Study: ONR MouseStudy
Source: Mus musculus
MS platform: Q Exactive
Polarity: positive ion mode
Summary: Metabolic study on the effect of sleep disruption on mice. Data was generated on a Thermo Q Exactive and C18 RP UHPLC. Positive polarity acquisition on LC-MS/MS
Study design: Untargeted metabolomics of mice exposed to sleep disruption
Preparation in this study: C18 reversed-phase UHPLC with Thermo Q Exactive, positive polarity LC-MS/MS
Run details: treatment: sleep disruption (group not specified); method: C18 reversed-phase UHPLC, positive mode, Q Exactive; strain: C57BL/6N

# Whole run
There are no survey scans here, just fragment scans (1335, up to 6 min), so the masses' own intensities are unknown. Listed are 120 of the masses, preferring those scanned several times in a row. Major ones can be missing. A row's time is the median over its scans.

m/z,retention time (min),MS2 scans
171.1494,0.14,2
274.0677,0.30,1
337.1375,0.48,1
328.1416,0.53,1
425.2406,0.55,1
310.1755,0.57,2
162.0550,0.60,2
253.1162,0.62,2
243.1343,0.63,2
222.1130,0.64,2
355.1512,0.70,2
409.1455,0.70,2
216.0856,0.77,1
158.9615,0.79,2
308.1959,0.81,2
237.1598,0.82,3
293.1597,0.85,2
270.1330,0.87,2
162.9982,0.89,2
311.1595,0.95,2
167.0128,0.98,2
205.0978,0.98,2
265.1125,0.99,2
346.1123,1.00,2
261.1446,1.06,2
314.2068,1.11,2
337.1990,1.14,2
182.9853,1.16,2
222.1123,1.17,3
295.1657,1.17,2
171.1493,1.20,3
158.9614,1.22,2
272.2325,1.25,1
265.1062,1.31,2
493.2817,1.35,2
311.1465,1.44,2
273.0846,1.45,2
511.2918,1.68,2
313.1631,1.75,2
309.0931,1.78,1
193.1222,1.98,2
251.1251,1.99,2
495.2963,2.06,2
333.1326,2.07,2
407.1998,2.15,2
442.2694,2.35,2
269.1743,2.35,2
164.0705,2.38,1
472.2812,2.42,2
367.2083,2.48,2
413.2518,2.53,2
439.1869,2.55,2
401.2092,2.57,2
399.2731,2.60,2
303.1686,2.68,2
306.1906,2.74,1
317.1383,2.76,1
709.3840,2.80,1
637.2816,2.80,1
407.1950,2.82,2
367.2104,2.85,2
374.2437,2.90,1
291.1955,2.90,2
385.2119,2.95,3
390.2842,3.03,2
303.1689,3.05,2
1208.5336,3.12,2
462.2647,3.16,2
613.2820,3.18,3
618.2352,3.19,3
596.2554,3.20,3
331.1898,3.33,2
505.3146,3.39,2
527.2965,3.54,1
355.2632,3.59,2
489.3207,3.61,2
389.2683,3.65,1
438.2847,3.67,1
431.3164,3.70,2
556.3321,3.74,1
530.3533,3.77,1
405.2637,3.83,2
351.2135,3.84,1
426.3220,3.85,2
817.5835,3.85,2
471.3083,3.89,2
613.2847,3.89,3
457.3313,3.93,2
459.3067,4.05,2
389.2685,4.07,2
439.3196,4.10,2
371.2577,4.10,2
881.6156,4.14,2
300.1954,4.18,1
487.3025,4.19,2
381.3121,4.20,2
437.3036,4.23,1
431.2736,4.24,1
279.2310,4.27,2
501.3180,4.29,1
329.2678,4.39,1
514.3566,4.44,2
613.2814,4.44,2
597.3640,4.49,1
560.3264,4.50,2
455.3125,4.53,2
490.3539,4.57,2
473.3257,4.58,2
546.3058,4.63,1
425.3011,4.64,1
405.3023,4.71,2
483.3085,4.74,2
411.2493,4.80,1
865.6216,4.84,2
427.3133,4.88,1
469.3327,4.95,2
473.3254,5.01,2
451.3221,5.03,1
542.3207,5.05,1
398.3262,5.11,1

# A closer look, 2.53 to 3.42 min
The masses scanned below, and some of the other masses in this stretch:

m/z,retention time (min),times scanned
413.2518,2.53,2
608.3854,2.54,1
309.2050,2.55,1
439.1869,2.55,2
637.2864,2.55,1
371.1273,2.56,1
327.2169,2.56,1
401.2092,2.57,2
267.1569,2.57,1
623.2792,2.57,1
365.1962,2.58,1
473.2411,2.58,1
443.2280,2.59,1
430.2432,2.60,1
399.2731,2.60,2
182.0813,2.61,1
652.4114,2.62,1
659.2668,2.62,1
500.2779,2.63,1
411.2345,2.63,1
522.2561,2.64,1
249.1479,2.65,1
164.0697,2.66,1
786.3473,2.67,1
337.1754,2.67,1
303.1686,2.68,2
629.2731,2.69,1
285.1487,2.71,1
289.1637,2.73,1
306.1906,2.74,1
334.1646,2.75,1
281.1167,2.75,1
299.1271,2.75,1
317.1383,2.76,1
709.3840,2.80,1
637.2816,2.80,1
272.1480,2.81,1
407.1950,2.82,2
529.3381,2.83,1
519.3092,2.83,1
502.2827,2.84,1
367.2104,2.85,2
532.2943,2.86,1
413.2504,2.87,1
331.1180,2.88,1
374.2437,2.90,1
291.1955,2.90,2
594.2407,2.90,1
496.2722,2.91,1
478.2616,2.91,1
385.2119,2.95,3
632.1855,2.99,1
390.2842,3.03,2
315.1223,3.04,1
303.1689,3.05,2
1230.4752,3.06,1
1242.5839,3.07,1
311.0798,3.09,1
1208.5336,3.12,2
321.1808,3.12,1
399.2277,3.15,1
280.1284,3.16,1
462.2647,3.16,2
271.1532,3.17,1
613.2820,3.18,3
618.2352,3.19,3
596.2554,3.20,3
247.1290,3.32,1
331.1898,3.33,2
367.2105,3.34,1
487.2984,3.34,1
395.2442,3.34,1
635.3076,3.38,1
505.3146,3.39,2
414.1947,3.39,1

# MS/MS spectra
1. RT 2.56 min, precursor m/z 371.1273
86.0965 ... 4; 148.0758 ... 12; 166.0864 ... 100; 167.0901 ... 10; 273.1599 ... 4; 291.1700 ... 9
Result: Formula candidates: C16H23N2O6S+, score 0.17. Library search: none.

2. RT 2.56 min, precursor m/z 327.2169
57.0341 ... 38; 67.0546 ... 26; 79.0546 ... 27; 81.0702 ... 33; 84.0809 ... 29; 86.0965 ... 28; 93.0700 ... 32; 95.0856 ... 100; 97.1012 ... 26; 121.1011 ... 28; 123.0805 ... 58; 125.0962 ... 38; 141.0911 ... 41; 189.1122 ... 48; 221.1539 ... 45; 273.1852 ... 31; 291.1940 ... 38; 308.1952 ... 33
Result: The ion is best explained as C18H31O5+.
Peak formulas, by exact mass: 57.0341 C3H5O+; 67.0546 C5H7+; 79.0546 C6H7+; 81.0702 C6H9+; 93.0700 C7H9+; 95.0856 C7H11+; 97.1012 C7H13+; 123.0805 C8H11O+; 125.0962 C8H13O+; 141.0911 C8H13O2+; 189.1122 C9H17O4+; 221.1539 C14H21O2+; 273.1852 C18H25O2+; 291.1940 C18H27O3+

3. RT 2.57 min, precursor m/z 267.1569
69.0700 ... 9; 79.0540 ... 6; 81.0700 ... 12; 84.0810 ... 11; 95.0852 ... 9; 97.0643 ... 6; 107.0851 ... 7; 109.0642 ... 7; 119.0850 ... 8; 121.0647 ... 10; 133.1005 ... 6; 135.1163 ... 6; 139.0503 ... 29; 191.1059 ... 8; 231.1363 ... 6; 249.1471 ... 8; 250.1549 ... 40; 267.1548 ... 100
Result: Mass differences fit H2O to 249.1471, 2 H2O to 231.1363. Fragments with one fitting formula: 135.1163 C10H15+, 119.0850 C9H11+, 107.0851 C8H11+, 95.0852 C7H11+, 84.0810 C5H10N+, 81.0700 C6H9+, 79.0540 C6H7+, 69.0700 C5H9+. No formula scored well. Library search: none.

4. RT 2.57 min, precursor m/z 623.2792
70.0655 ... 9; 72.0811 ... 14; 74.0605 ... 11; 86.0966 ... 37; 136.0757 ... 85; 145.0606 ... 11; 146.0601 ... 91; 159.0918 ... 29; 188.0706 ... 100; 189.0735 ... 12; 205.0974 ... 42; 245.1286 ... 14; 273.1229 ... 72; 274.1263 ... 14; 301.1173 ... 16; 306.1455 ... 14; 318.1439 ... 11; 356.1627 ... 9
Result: Tentative composition C31H39N6O8+. Estimated probability 0.76.
Peak formulas, by exact mass: 70.0655 C4H8N+; 72.0811 C4H10N+; 74.0605 C3H8NO+; 86.0966 C5H12N+; 136.0757 C8H10NO+; 145.0606 C5H9N2O3+; 146.0601 C9H8NO+; 159.0918 C10H11N2+; 188.0706 C11H10NO2+; 205.0974 C11H13N2O2+; 245.1286 C14H17N2O2+; 273.1229 C15H17N2O3+; 301.1173 C16H17N2O4+; 306.1455 C15H20N3O4+; 318.1439 C16H20N3O4+

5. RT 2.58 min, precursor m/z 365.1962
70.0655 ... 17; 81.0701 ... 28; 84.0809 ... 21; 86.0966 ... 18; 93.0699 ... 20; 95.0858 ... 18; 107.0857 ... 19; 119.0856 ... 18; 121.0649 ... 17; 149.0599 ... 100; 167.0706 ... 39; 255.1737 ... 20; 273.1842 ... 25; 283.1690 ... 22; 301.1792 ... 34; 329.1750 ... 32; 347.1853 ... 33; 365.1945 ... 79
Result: Mass differences fit H2O to 347.1853, 2 H2O to 329.1750, CH2O2 + H2O to 301.1792. Fragments with one fitting formula: 121.0649 C8H9O+, 119.0856 C9H11+, 107.0857 C8H11+, 95.0858 C7H11+, 93.0699 C7H9+, 86.0966 C5H12N+, 84.0809 C5H10N+, 81.0701 C6H9+, 70.0655 C4H8N+. No formula scored well. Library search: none.

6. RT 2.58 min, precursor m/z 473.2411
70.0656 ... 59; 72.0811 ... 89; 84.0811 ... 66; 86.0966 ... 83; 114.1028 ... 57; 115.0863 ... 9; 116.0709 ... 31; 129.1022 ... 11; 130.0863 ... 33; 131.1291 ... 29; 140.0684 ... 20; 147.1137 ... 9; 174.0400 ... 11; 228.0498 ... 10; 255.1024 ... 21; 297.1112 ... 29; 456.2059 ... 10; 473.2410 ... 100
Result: Ion C24H33N4O6+, likely [M+H]+ of C24H32N4O6; structure open. A better scan would help confirm this. Estimated probability 0.81.
Peak formulas, by exact mass: 70.0656 C4H8N+; 72.0811 C4H10N+; 84.0811 C5H10N+; 86.0966 C5H12N+; 114.1028 C5H12N3+; 115.0863 C5H11N2O+; 116.0709 C5H10NO2+; 129.1022 C6H13N2O+; 130.0863 C6H12NO2+; 131.1291 C5H15N4+; 140.0684 C5H8N4O+•; 147.1137 C6H15N2O2+; 174.0400 C6H8NO5+; 228.0498 C9H10NO6+; 255.1024 C16H15O3+; 297.1112 C18H17O4+; 473.2410 precursor

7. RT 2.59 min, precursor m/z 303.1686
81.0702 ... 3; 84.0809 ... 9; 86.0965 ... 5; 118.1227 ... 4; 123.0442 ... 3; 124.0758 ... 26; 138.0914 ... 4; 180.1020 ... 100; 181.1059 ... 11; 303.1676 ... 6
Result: Tentative composition C17H23N2O3+. Estimated probability 0.53.
Peak formulas, by exact mass: 84.0809 C5H10N+; 86.0965 C5H12N+; 124.0758 C7H10NO+; 138.0914 C8H12NO+; 180.1020 C10H14NO2+; 303.1676 precursor

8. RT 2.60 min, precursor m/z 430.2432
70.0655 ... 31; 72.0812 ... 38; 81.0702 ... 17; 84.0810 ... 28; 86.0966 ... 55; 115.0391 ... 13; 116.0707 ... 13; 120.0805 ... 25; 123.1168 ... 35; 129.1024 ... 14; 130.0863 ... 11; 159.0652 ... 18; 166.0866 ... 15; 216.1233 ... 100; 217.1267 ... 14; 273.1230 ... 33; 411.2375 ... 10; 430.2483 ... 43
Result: Tentative composition C21H36NO8+. Estimated probability 0.58.
Peak formulas, by exact mass: 70.0655 C4H8N+; 72.0812 C4H10N+; 81.0702 C6H9+; 84.0810 C5H10N+; 86.0966 C5H12N+; 115.0391 C5H7O3+; 116.0707 C5H10NO2+; 120.0805 C8H10N+; 123.1168 C9H15+; 130.0863 C6H12NO2+; 159.0652 C7H11O4+; 166.0866 C9H12NO2+; 216.1233 C10H18NO4+; 430.2483 precursor
Chance of each structure for C21H35NO8 [M+H]+: CC1(C)CC(OC(=O)CCCC(=O)O)CC(C)(C)N1CCOC(=O)CCCC(=O)O (in silico) 0.14; other 0.86

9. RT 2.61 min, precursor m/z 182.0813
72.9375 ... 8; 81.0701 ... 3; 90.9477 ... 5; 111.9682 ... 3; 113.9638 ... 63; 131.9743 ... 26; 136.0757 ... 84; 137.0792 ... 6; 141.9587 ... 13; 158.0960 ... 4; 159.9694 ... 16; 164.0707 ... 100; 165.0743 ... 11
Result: Ion C9H12NO3+, likely [M+H]+ of C9H11NO3; structure open. Estimated probability 0.90.
Peak formulas, by exact mass: 136.0757 C8H10NO+; 164.0707 C9H10NO2+

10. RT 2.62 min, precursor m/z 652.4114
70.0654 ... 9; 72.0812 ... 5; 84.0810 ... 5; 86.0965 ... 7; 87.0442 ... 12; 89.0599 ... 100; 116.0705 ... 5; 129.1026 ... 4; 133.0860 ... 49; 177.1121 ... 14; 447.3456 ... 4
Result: Likely HO-PEG14-OH, OCCOCCOCCOCCOCCOCCOCCOCCOCCOCCOCCOCCOCCOCCO (C28H58O15, [M+NH4]+). Estimated probability 0.83. Class: Organooxygen compounds.
Peak formulas, by exact mass: 87.0442 C4H7O2+; 89.0599 C4H9O2+; 177.1121 C8H17O4+
Chance of each structure for C28H58O15 [M+NH4]+: HO-PEG14-OH, OCCOCCOCCOCCOCCOCCOCCOCCOCCOCCOCCOCCOCCOCCO 0.83; other 0.17

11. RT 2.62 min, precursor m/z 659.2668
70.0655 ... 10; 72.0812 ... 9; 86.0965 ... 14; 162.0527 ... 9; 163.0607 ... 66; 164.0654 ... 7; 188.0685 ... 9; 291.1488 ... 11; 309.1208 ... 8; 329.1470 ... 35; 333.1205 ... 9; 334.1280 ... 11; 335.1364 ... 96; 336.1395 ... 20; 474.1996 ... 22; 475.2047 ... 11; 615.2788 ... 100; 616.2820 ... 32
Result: Tentative composition C33H40N4NaO9+. Estimated probability 0.74. Class: Tetrapyrroles and derivatives.
Peak formulas, by exact mass: 70.0655 C4H8N+; 72.0812 C4H10N+; 86.0965 C5H12N+; 162.0527 C7H9NNaO2+; 188.0685 C9H11NNaO2+; 291.1488 C19H19N2O+; 615.2788 C32H40N4NaO7+

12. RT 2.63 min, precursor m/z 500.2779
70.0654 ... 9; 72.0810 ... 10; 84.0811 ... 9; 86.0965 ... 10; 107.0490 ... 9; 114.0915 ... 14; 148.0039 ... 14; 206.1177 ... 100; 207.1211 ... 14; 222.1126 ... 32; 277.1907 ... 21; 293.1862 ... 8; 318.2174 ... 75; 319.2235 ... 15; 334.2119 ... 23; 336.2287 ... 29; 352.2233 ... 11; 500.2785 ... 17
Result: Ion C27H38N3O6+, likely [M+H]+ of C27H37N3O6; structure open. Estimated probability 0.79. Class: Phenols.
Peak formulas, by exact mass: 70.0654 C4H8N+; 72.0810 C4H10N+; 84.0811 C5H10N+; 86.0965 C5H12N+; 107.0490 C7H7O+; 114.0915 C6H12NO+; 206.1177 C12H16NO2+; 222.1126 C12H16NO3+; 277.1907 C16H25N2O2+; 293.1862 C16H25N2O3+; 318.2174 C18H28N3O2+; 334.2119 C18H28N3O3+; 336.2287 C18H30N3O3+; 352.2233 C18H30N3O4+; 500.2785 precursor
Chance of each structure for C27H37N3O6 [M+H]+: CC(=O)NCCCCN(CCCNC(=O)CCc1ccc(O)cc1)C(=O)CCc1ccc(O)c(O)c1 (in silico) 0.11; CC(=O)NCCCCN(CCCNC(=O)CCc1ccc(O)c(O)c1)C(=O)CCc1ccc(O)cc1 (in silico) 0.03; other 0.86

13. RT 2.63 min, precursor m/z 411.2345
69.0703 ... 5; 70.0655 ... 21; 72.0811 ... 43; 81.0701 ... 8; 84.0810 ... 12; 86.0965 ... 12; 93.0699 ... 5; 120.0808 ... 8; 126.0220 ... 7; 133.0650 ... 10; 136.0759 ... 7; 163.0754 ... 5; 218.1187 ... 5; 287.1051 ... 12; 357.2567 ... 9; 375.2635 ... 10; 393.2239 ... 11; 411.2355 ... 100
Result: Mass differences fit H2O to 393.2239. Fragments with one fitting formula: 136.0759 C8H10NO+, 120.0808 C8H10N+, 93.0699 C7H9+, 86.0965 C5H12N+, 84.0810 C5H10N+, 81.0701 C6H9+, 72.0811 C4H10N+, 70.0655 C4H8N+, 69.0703 C5H9+. Formula candidates: C17H35N2O9+, score 0.16. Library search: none.

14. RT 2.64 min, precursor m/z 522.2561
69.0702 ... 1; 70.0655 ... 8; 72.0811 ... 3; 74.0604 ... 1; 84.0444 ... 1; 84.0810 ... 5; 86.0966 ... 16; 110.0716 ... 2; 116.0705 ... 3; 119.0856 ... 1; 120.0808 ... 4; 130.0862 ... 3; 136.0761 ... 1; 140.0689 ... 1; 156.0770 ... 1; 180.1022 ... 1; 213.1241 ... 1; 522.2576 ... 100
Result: Ion C27H37N3NaO6+, likely [M+Na]+ of C27H37N3O6; structure open. Another ion of the same compound would help confirm this. Estimated probability 0.74.
Peak formulas, by exact mass: 69.0702 C5H9+; 70.0655 C4H8N+; 72.0811 C4H10N+; 74.0604 C3H8NO+; 84.0444 C4H6NO+; 84.0810 C5H10N+; 86.0966 C5H12N+; 110.0716 C5H8N3+; 116.0705 C5H10NO2+; 119.0856 C9H11+; 120.0808 C8H10N+; 130.0862 C6H12NO2+; 136.0761 C8H10NO+; 140.0689 C5H11NNaO2+; 156.0770 C6H10N3O2+; 180.1022 C10H14NO2+; 522.2576 precursor

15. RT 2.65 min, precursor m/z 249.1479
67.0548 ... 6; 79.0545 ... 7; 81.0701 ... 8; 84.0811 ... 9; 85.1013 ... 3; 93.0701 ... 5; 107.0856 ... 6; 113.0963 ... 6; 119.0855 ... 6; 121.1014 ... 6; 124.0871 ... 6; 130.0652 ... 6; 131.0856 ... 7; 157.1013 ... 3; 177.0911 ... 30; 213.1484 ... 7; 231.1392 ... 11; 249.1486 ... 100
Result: Fragments with one fitting formula: 157.1013 C12H13+, 131.0856 C10H11+, 119.0855 C9H11+, 113.0963 C7H13O+, 107.0856 C8H11+, 93.0701 C7H9+, 85.1013 C6H13+, 84.0811 C5H10N+, 81.0701 C6H9+, 79.0545 C6H7+, 67.0548 C5H7+. No formula scored well. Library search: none.

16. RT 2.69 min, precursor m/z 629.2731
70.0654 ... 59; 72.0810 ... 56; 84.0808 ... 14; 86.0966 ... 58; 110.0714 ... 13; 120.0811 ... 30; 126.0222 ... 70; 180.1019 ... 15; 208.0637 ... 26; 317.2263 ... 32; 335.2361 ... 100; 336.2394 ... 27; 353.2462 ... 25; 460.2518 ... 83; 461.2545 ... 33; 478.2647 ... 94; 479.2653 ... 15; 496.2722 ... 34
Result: Tentative composition C26H49N2O11S2+. Estimated probability 0.62.
Peak formulas, by exact mass: 70.0654 C4H8N+; 72.0810 C4H10N+; 84.0808 C5H10N+; 86.0966 C5H12N+; 120.0811 C8H10N+; 126.0222 C2H8NO3S+; 180.1019 C10H14NO2+; 208.0637 C7H14NO4S+; 460.2518 C22H38NO9+

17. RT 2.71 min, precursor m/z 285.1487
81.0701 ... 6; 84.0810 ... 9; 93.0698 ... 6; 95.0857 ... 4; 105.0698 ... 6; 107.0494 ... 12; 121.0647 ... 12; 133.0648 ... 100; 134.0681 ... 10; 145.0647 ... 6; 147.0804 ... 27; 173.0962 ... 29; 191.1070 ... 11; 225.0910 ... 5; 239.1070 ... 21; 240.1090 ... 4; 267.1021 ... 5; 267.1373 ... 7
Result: Composition C18H21O3+; not identified further. Estimated probability 1.00.
Peak formulas, by exact mass: 81.0701 C6H9+; 93.0698 C7H9+; 95.0857 C7H11+; 105.0698 C8H9+; 107.0494 C7H7O+; 121.0647 C8H9O+; 133.0648 C9H9O+; 145.0647 C10H9O+; 147.0804 C10H11O+; 173.0962 C12H13O+; 191.1070 C12H15O2+; 225.0910 C15H13O2+; 239.1070 C16H15O2+; 267.1373 C18H19O2+

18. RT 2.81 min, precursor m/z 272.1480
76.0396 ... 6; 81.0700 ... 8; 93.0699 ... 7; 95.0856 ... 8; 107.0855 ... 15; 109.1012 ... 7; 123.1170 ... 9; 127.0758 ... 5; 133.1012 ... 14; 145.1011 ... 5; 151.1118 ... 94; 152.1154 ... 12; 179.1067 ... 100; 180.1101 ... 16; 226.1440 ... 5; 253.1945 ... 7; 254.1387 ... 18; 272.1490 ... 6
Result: Ion C13H22NO5+, likely [M+H]+ of C13H21NO5; structure open. Estimated probability 0.88. Class: Carboxylic acids and derivatives.
Peak formulas, by exact mass: 76.0396 C2H6NO2+; 81.0700 C6H9+; 93.0699 C7H9+; 95.0856 C7H11+; 107.0855 C8H11+; 109.1012 C8H13+; 123.1170 C9H15+; 127.0758 C7H11O2+; 145.1011 C11H13+; 151.1118 C10H15O+; 179.1067 C11H15O2+; 226.1440 C12H20NO3+; 254.1387 C13H20NO4+; 272.1490 precursor

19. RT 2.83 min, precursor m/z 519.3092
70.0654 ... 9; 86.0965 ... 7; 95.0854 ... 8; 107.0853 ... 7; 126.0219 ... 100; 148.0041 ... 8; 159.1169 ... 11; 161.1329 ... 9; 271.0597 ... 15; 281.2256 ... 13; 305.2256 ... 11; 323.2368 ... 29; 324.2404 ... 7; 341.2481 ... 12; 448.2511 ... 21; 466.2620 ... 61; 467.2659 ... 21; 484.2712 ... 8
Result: Ion C25H47N2O7S+, likely [M+NH4]+ of C25H43NO7S; structure open. Estimated probability 0.94. Class: Steroids and steroid derivatives.
Peak formulas, by exact mass: 70.0654 C4H8N+; 86.0965 C5H12N+; 95.0854 C7H11+; 107.0853 C8H11+; 126.0219 C2H8NO3S+; 159.1169 C12H15+; 161.1329 C12H17+; 281.2256 C21H29+; 341.2481 C23H33O2+; 448.2511 C25H38NO4S+; 466.2620 C25H40NO5S+; 484.2712 C25H42NO6S+
Chance of each structure for C25H43NO7S [M+NH4]+: CC(CC(=O)NCCS(=O)(=O)O)C1CCC2C3C(O)CC4CC(O)CCC4(C)C3CC(O)C12C 0.16; CC(CC(=O)NCCS(=O)(=O)O)C1CCC2C3C(O)C(O)C4CC(O)CCC4(C)C3CCC12C (in silico) 0.12; CC12CCC(O)CC1CC(O)C1C2CC(O)C2(C)C(CCCC(=O)NCCS(=O)(=O)O)CCC12 0.04; other 0.68

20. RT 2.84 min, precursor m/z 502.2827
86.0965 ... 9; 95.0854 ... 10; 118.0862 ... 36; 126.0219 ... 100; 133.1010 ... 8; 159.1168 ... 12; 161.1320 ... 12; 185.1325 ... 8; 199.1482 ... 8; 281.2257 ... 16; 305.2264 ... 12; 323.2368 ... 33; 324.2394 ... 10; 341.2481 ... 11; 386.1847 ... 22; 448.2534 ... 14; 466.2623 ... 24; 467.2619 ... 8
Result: Appears at about the same time as scan 19, and the two masses fit one molecule, C25H43NO7S, as [M+NH4]+ there and [M+H]+ here. That would make the ion C25H44NO7S+.
Peak formulas, by exact mass: 86.0965 C5H12N+; 95.0854 C7H11+; 118.0862 C5H12NO2+; 126.0219 C2H8NO3S+; 159.1168 C12H15+; 161.1320 C12H17+; 185.1325 C14H17+; 199.1482 C15H19+; 305.2264 C23H29+; 323.2368 C23H31O+; 341.2481 C23H33O2+; 448.2534 C25H38NO4S+; 466.2623 C25H40NO5S+
Chance of each structure for C25H43NO7S [M+H]+: CC(CC(=O)NCCS(=O)(=O)O)C1CCC2C3C(O)C(O)C4CC(O)CCC4(C)C3CCC12C (in silico) 0.13; CC(CC(=O)NCCS(=O)(=O)O)C1CCC2C3C(O)CC4CC(O)CCC4(C)C3CC(O)C12C 0.06; CC12CCC(O)CC1CC(O)C1C2CCC2(C)C(C(CO)CC(=O)NCCS(=O)(=O)O)CCC12 (in silico) 0.03; other 0.78

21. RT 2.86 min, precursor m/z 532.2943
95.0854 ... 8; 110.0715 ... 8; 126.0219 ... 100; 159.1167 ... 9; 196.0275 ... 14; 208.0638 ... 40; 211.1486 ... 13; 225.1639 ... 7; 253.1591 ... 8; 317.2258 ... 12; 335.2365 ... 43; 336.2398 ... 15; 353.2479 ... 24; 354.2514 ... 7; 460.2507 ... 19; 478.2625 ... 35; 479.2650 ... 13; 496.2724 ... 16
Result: Composition C26H46NO8S+; not identified further. Estimated probability 0.97. Class: Steroids and steroid derivatives.
Peak formulas, by exact mass: 95.0854 C7H11+; 126.0219 C2H8NO3S+; 159.1167 C12H15+; 196.0275 C5H10NO5S+; 208.0638 C7H14NO4S+; 211.1486 C16H19+; 225.1639 C17H21+; 253.1591 C18H21O+; 317.2258 C24H29+; 335.2365 C24H31O+; 353.2479 C24H33O2+; 460.2507 C26H38NO4S+; 478.2625 C26H40NO5S+; 496.2724 C26H42NO6S+

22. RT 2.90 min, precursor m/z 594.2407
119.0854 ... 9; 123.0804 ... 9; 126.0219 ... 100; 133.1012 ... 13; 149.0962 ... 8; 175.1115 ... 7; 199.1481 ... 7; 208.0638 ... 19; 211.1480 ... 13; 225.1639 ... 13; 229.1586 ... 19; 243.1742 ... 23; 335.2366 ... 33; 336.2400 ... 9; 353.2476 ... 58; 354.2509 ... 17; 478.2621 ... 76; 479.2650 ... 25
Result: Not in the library, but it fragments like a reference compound (CC(CCC(=O)NCCS(=O)(=O)O)C1CCC2C3CCC4CC(OS(=O)(=O)O)CCC4(C)C3CC(O)C12C) offset by +13.9793 = +O -H2. Ion C26H44NO10S2+, neutral C26H43NO10S2. The formula is firmer than the structure.
Peak formulas, by exact mass: 126.0219 C2H8NO3S+; 149.0962 C10H13O+; 175.1115 C12H15O+; 208.0638 C7H14NO4S+; 211.1480 C16H19+; 225.1639 C17H21+; 229.1586 C16H21O+; 243.1742 C17H23O+; 335.2366 C24H31O+; 353.2476 C24H33O2+; 478.2621 C22H40NO10+

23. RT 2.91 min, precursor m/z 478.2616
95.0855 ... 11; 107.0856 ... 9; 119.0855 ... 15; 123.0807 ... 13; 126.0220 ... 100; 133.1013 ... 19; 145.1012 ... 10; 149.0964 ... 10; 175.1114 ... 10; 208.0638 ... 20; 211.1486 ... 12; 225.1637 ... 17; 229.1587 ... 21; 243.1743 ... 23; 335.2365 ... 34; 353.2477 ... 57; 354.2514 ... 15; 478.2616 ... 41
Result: Composition C26H40NO5S+; not identified further. Estimated probability 0.99. Class: Steroids and steroid derivatives. May be an in-source fragment.
Peak formulas, by exact mass: 95.0855 C7H11+; 107.0856 C8H11+; 119.0855 C9H11+; 123.0807 C8H11O+; 126.0220 C2H8NO3S+; 145.1012 C11H13+; 149.0964 C10H13O+; 175.1114 C12H15O+; 208.0638 C7H14NO4S+; 211.1486 C16H19+; 225.1637 C17H21+; 229.1587 C16H21O+; 243.1743 C17H23O+; 335.2365 C24H31O+; 353.2477 C24H33O2+; 478.2616 precursor

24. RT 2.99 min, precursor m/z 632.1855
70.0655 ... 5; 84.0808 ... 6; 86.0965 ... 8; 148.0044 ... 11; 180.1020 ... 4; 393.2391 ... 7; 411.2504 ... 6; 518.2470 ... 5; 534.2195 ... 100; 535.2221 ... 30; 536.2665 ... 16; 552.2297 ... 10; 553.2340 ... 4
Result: Fragments with one fitting formula: 86.0965 C5H12N+, 84.0808 C5H10N+, 70.0655 C4H8N+. No formula scored well. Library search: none.

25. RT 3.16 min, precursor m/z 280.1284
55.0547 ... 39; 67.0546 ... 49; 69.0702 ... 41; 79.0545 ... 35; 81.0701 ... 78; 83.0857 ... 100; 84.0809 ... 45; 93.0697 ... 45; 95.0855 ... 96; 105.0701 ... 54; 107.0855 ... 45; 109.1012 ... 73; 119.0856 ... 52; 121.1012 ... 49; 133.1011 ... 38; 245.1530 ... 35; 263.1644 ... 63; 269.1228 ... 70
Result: Fragments with one fitting formula: 119.0856 C9H11+, 109.1012 C8H13+, 107.0855 C8H11+, 105.0701 C8H9+, 95.0855 C7H11+, 93.0697 C7H9+, 84.0809 C5H10N+, 83.0857 C6H11+, 81.0701 C6H9+, 79.0545 C6H7+, 69.0702 C5H9+, 67.0546 C5H7+, 55.0547 C4H7+. Formula candidates: C13H18N3O4+, score 0.36. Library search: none.

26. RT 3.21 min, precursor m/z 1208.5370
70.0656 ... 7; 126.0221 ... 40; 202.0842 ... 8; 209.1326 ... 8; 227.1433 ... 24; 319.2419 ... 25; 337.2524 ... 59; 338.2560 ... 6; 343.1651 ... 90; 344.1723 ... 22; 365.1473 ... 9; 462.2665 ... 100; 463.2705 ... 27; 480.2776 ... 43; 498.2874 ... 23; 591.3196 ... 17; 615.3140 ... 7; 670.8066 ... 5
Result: Fragments with one fitting formula: 70.0656 C4H8N+. No formula scored well. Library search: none.

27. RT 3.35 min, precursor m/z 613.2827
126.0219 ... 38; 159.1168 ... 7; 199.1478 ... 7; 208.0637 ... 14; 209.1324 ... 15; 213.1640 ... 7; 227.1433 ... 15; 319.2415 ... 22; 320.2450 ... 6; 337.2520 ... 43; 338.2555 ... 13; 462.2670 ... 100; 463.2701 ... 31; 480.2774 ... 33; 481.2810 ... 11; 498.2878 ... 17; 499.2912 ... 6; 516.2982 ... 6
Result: [M+NH4]+ of C26H45NO10S2; a weak lead is 3-Sulfocholyltaurine, CC(CCC(=O)NCCS(=O)(=O)O)C1CCC2C3C(O)CC4CC(OS(=O)(=O)O)CCC4(C)C3CC(O)C12C or something close to it. Estimated probability 0.52. Class: Steroids and steroid derivatives.
Peak formulas, by exact mass: 126.0219 C2H8NO3S+; 159.1168 C12H15+; 199.1478 C15H19+; 208.0637 C7H14NO4S+; 213.1640 C16H21+; 227.1433 C16H19O+; 462.2670 C22H40NO9+; 516.2982 C26H46NO7S+
Chance of each structure for C26H45NO10S2 [M+NH4]+: 3-Sulfocholyltaurine, CC(CCC(=O)NCCS(=O)(=O)O)C1CCC2C3C(O)CC4CC(OS(=O)(=O)O)CCC4(C)C3CC(O)C12C 0.28; CC(CCC(=O)NCCS(=O)(=O)O)C1CCC2C3C(OS(=O)(=O)O)CC4CC(O)CCC4(C)C3CC(O)C12C 0.14; CC(CCC(=O)NCCS(=O)(=O)O)C1CCC2C3C(O)CC4CC(O)CCC4(C)C3CC(OS(=O)(=O)O)C12C (in silico) 0.03; other 0.55

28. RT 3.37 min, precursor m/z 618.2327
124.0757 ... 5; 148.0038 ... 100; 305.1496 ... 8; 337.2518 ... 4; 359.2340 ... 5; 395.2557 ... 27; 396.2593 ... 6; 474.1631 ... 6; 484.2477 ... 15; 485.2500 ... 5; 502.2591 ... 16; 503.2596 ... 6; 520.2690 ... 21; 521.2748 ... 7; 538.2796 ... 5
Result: Appears at about the same time as scan 27, and the two masses fit one molecule, C26H45NO10S2, as [M+NH4]+ there and [M+Na]+ here. [M+Na]+ of C26H45NO10S2; a weak lead is 3-Sulfocholyltaurine, CC(CCC(=O)NCCS(=O)(=O)O)C1CCC2C3C(O)CC4CC(OS(=O)(=O)O)CCC4(C)C3CC(O)C12C or something close to it. Estimated probability 0.51. Class: Steroids and steroid derivatives.
Peak formulas, by exact mass: 124.0757 C7H10NO+; 474.1631 C21H32NO7S2+; 520.2690 C26H43NNaO6S+; 538.2796 C26H45NNaO7S+
Chance of each structure for C26H45NO10S2 [M+Na]+: 3-Sulfocholyltaurine, CC(CCC(=O)NCCS(=O)(=O)O)C1CCC2C3C(O)CC4CC(OS(=O)(=O)O)CCC4(C)C3CC(O)C12C 0.14; CC(CCC(=O)NCCS(=O)(=O)O)C1CCC2C3C(OS(=O)(=O)O)CC4CC(O)CCC4(C)C3CC(O)C12C 0.09; CC(CCC(=O)NCCS(=O)(=O)O)C1CCC2C3C(OS(=O)(=O)O)C(O)C4CC(O)CCC4(C)C3CCC12C 0.07; other 0.70

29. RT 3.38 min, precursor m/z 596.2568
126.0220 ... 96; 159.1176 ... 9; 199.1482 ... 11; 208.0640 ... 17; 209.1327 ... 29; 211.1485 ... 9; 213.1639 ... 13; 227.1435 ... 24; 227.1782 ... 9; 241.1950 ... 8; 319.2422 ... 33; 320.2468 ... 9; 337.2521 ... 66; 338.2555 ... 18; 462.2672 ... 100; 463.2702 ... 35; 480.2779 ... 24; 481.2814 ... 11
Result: Comes out with scan 27, and the two masses fit one molecule, C26H45NO10S2, as [M+NH4]+ there and [M+H]+ here. [M+H]+ of C26H45NO10S2; a weak lead is 3-Sulfocholyltaurine, CC(CCC(=O)NCCS(=O)(=O)O)C1CCC2C3C(O)CC4CC(OS(=O)(=O)O)CCC4(C)C3CC(O)C12C or something close to it. Estimated probability 0.52. Class: Steroids and steroid derivatives.
Peak formulas, by exact mass: 126.0220 C2H8NO3S+; 159.1176 C12H15+; 199.1482 C15H19+; 208.0640 C7H14NO4S+; 209.1327 C16H17+; 211.1485 C16H19+; 213.1639 C16H21+; 227.1435 C16H19O+; 227.1782 C17H23+; 241.1950 C18H25+; 319.2422 C24H31+; 337.2521 C24H33O+; 462.2672 C22H40NO9+; 480.2779 C22H42NO10+
Chance of each structure for C26H45NO10S2 [M+H]+: 3-Sulfocholyltaurine, CC(CCC(=O)NCCS(=O)(=O)O)C1CCC2C3C(O)CC4CC(OS(=O)(=O)O)CCC4(C)C3CC(O)C12C 0.40; CC(CCC(=O)NCCS(=O)(=O)O)C1CCC2C3C(OS(=O)(=O)O)CC4CC(O)CCC4(C)C3CC(O)C12C 0.13; CC(CCC(=O)NCCS(=O)(=O)O)C1CCC2C3C(OS(=O)(=O)O)C(O)C4CC(O)CCC4(C)C3CCC12C 0.06; other 0.41

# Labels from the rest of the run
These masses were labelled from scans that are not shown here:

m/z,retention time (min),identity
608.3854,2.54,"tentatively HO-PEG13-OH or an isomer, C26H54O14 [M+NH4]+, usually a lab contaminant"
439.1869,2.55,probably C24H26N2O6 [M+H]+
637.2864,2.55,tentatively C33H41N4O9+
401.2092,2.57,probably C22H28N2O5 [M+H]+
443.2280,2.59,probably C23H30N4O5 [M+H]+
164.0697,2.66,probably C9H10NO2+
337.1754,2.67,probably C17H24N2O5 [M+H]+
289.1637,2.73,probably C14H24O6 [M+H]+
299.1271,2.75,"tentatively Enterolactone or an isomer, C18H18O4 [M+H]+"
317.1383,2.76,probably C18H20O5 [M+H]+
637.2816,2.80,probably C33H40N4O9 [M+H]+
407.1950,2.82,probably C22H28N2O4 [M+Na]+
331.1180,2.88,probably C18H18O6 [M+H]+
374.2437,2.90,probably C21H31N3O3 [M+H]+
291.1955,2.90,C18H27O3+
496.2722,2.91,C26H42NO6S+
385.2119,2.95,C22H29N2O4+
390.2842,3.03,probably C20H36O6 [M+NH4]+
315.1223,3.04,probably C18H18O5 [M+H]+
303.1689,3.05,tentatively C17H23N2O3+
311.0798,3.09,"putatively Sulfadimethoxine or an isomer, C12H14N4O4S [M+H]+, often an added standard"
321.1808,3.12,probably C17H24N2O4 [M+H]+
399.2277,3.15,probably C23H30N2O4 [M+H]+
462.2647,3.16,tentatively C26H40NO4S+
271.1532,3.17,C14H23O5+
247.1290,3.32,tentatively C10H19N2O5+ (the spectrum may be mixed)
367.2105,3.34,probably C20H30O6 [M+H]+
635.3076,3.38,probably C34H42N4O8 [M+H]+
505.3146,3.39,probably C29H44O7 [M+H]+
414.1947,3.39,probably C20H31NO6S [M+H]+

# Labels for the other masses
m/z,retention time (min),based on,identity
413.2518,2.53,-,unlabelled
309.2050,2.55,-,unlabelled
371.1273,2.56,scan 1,unlabelled
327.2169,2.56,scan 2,C18H31O5+
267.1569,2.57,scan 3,unlabelled
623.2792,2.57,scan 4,tentatively C31H39N6O8+
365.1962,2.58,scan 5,unlabelled
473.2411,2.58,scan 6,probably C24H32N4O6 [M+H]+
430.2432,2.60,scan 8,tentatively C21H36NO8+
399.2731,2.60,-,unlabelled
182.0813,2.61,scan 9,probably C9H11NO3 [M+H]+
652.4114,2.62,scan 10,"likely HO-PEG14-OH, C28H58O15 [M+NH4]+, usually a lab contaminant"
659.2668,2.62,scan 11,tentatively C33H40N4NaO9+
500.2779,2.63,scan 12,probably C27H37N3O6 [M+H]+
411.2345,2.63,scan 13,unlabelled
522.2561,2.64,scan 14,probably C27H37N3O6 [M+Na]+
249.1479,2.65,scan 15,unlabelled
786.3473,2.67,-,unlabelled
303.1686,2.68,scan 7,tentatively C17H23N2O3+
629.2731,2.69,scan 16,tentatively C26H49N2O11S2+
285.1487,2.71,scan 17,C18H21O3+
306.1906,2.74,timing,probably [M+NH4]+ of the molecule that gives 289.1637 (C14H24O6)
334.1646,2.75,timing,probably [M+NH4]+ of the molecule that gives 317.1383 (C18H20O5)
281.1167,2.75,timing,probably [M+H-H2O]+ of the molecule that gives 299.1271 (tentatively Enterolactone or an isomer)
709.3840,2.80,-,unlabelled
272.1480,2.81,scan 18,probably C13H21NO5 [M+H]+
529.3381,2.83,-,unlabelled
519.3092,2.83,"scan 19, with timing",probably [M+NH4]+ of the molecule that gives 502.2827 (C25H43NO7S)
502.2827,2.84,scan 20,probably C25H43NO7S [M+H]+
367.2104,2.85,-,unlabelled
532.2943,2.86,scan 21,C26H46NO8S+
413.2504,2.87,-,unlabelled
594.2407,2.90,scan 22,C26H44NO10S2+
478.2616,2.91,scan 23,C26H40NO5S+
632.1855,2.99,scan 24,unlabelled
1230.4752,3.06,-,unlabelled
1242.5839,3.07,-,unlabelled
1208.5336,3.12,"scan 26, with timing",probably [2M+NH4]+ of the molecule that gives 596.2554 (tentatively 3-Sulfocholyltaurine or an isomer)
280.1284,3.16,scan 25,unlabelled
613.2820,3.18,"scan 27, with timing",probably [M+NH4]+ of the molecule that gives 596.2554 (tentatively 3-Sulfocholyltaurine or an isomer)
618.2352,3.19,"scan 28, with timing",probably [M+Na]+ of the molecule that gives 596.2554 (tentatively 3-Sulfocholyltaurine or an isomer)
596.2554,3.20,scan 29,"tentatively 3-Sulfocholyltaurine or an isomer, C26H45NO10S2 [M+H]+"
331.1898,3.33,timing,probably [M+H-2H2O]+ of the molecule that gives 367.2105 (C20H30O6)
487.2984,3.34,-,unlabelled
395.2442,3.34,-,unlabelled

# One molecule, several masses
- At 2.73 min, 2 masses probably come from one molecule, C14H24O6: 289.1637 [M+H]+ and 306.1906 [M+NH4]+.
- At 2.75 min, 2 masses probably come from one molecule, tentatively Enterolactone or an isomer (C18H18O4): 299.1271 [M+H]+ and 281.1167 [M+H-H2O]+.
- At 2.76 min, 2 masses probably come from one molecule, C18H20O5: 317.1383 [M+H]+ and 334.1646 [M+NH4]+.
- At 2.84 min, 2 masses probably come from one molecule, C25H43NO7S: 502.2827 [M+H]+ and 519.3092 [M+NH4]+.
- At 3.20 min, 4 masses probably come from one molecule, tentatively 3-Sulfocholyltaurine or an isomer (C26H45NO10S2): 596.2554 [M+H]+, 618.2352 [M+Na]+, 613.2820 [M+NH4]+ and 1208.5336 [2M+NH4]+.
- At 3.34 min, 2 masses probably come from one molecule, C20H30O6: 367.2105 [M+H]+ and 331.1898 [M+H-2H2O]+.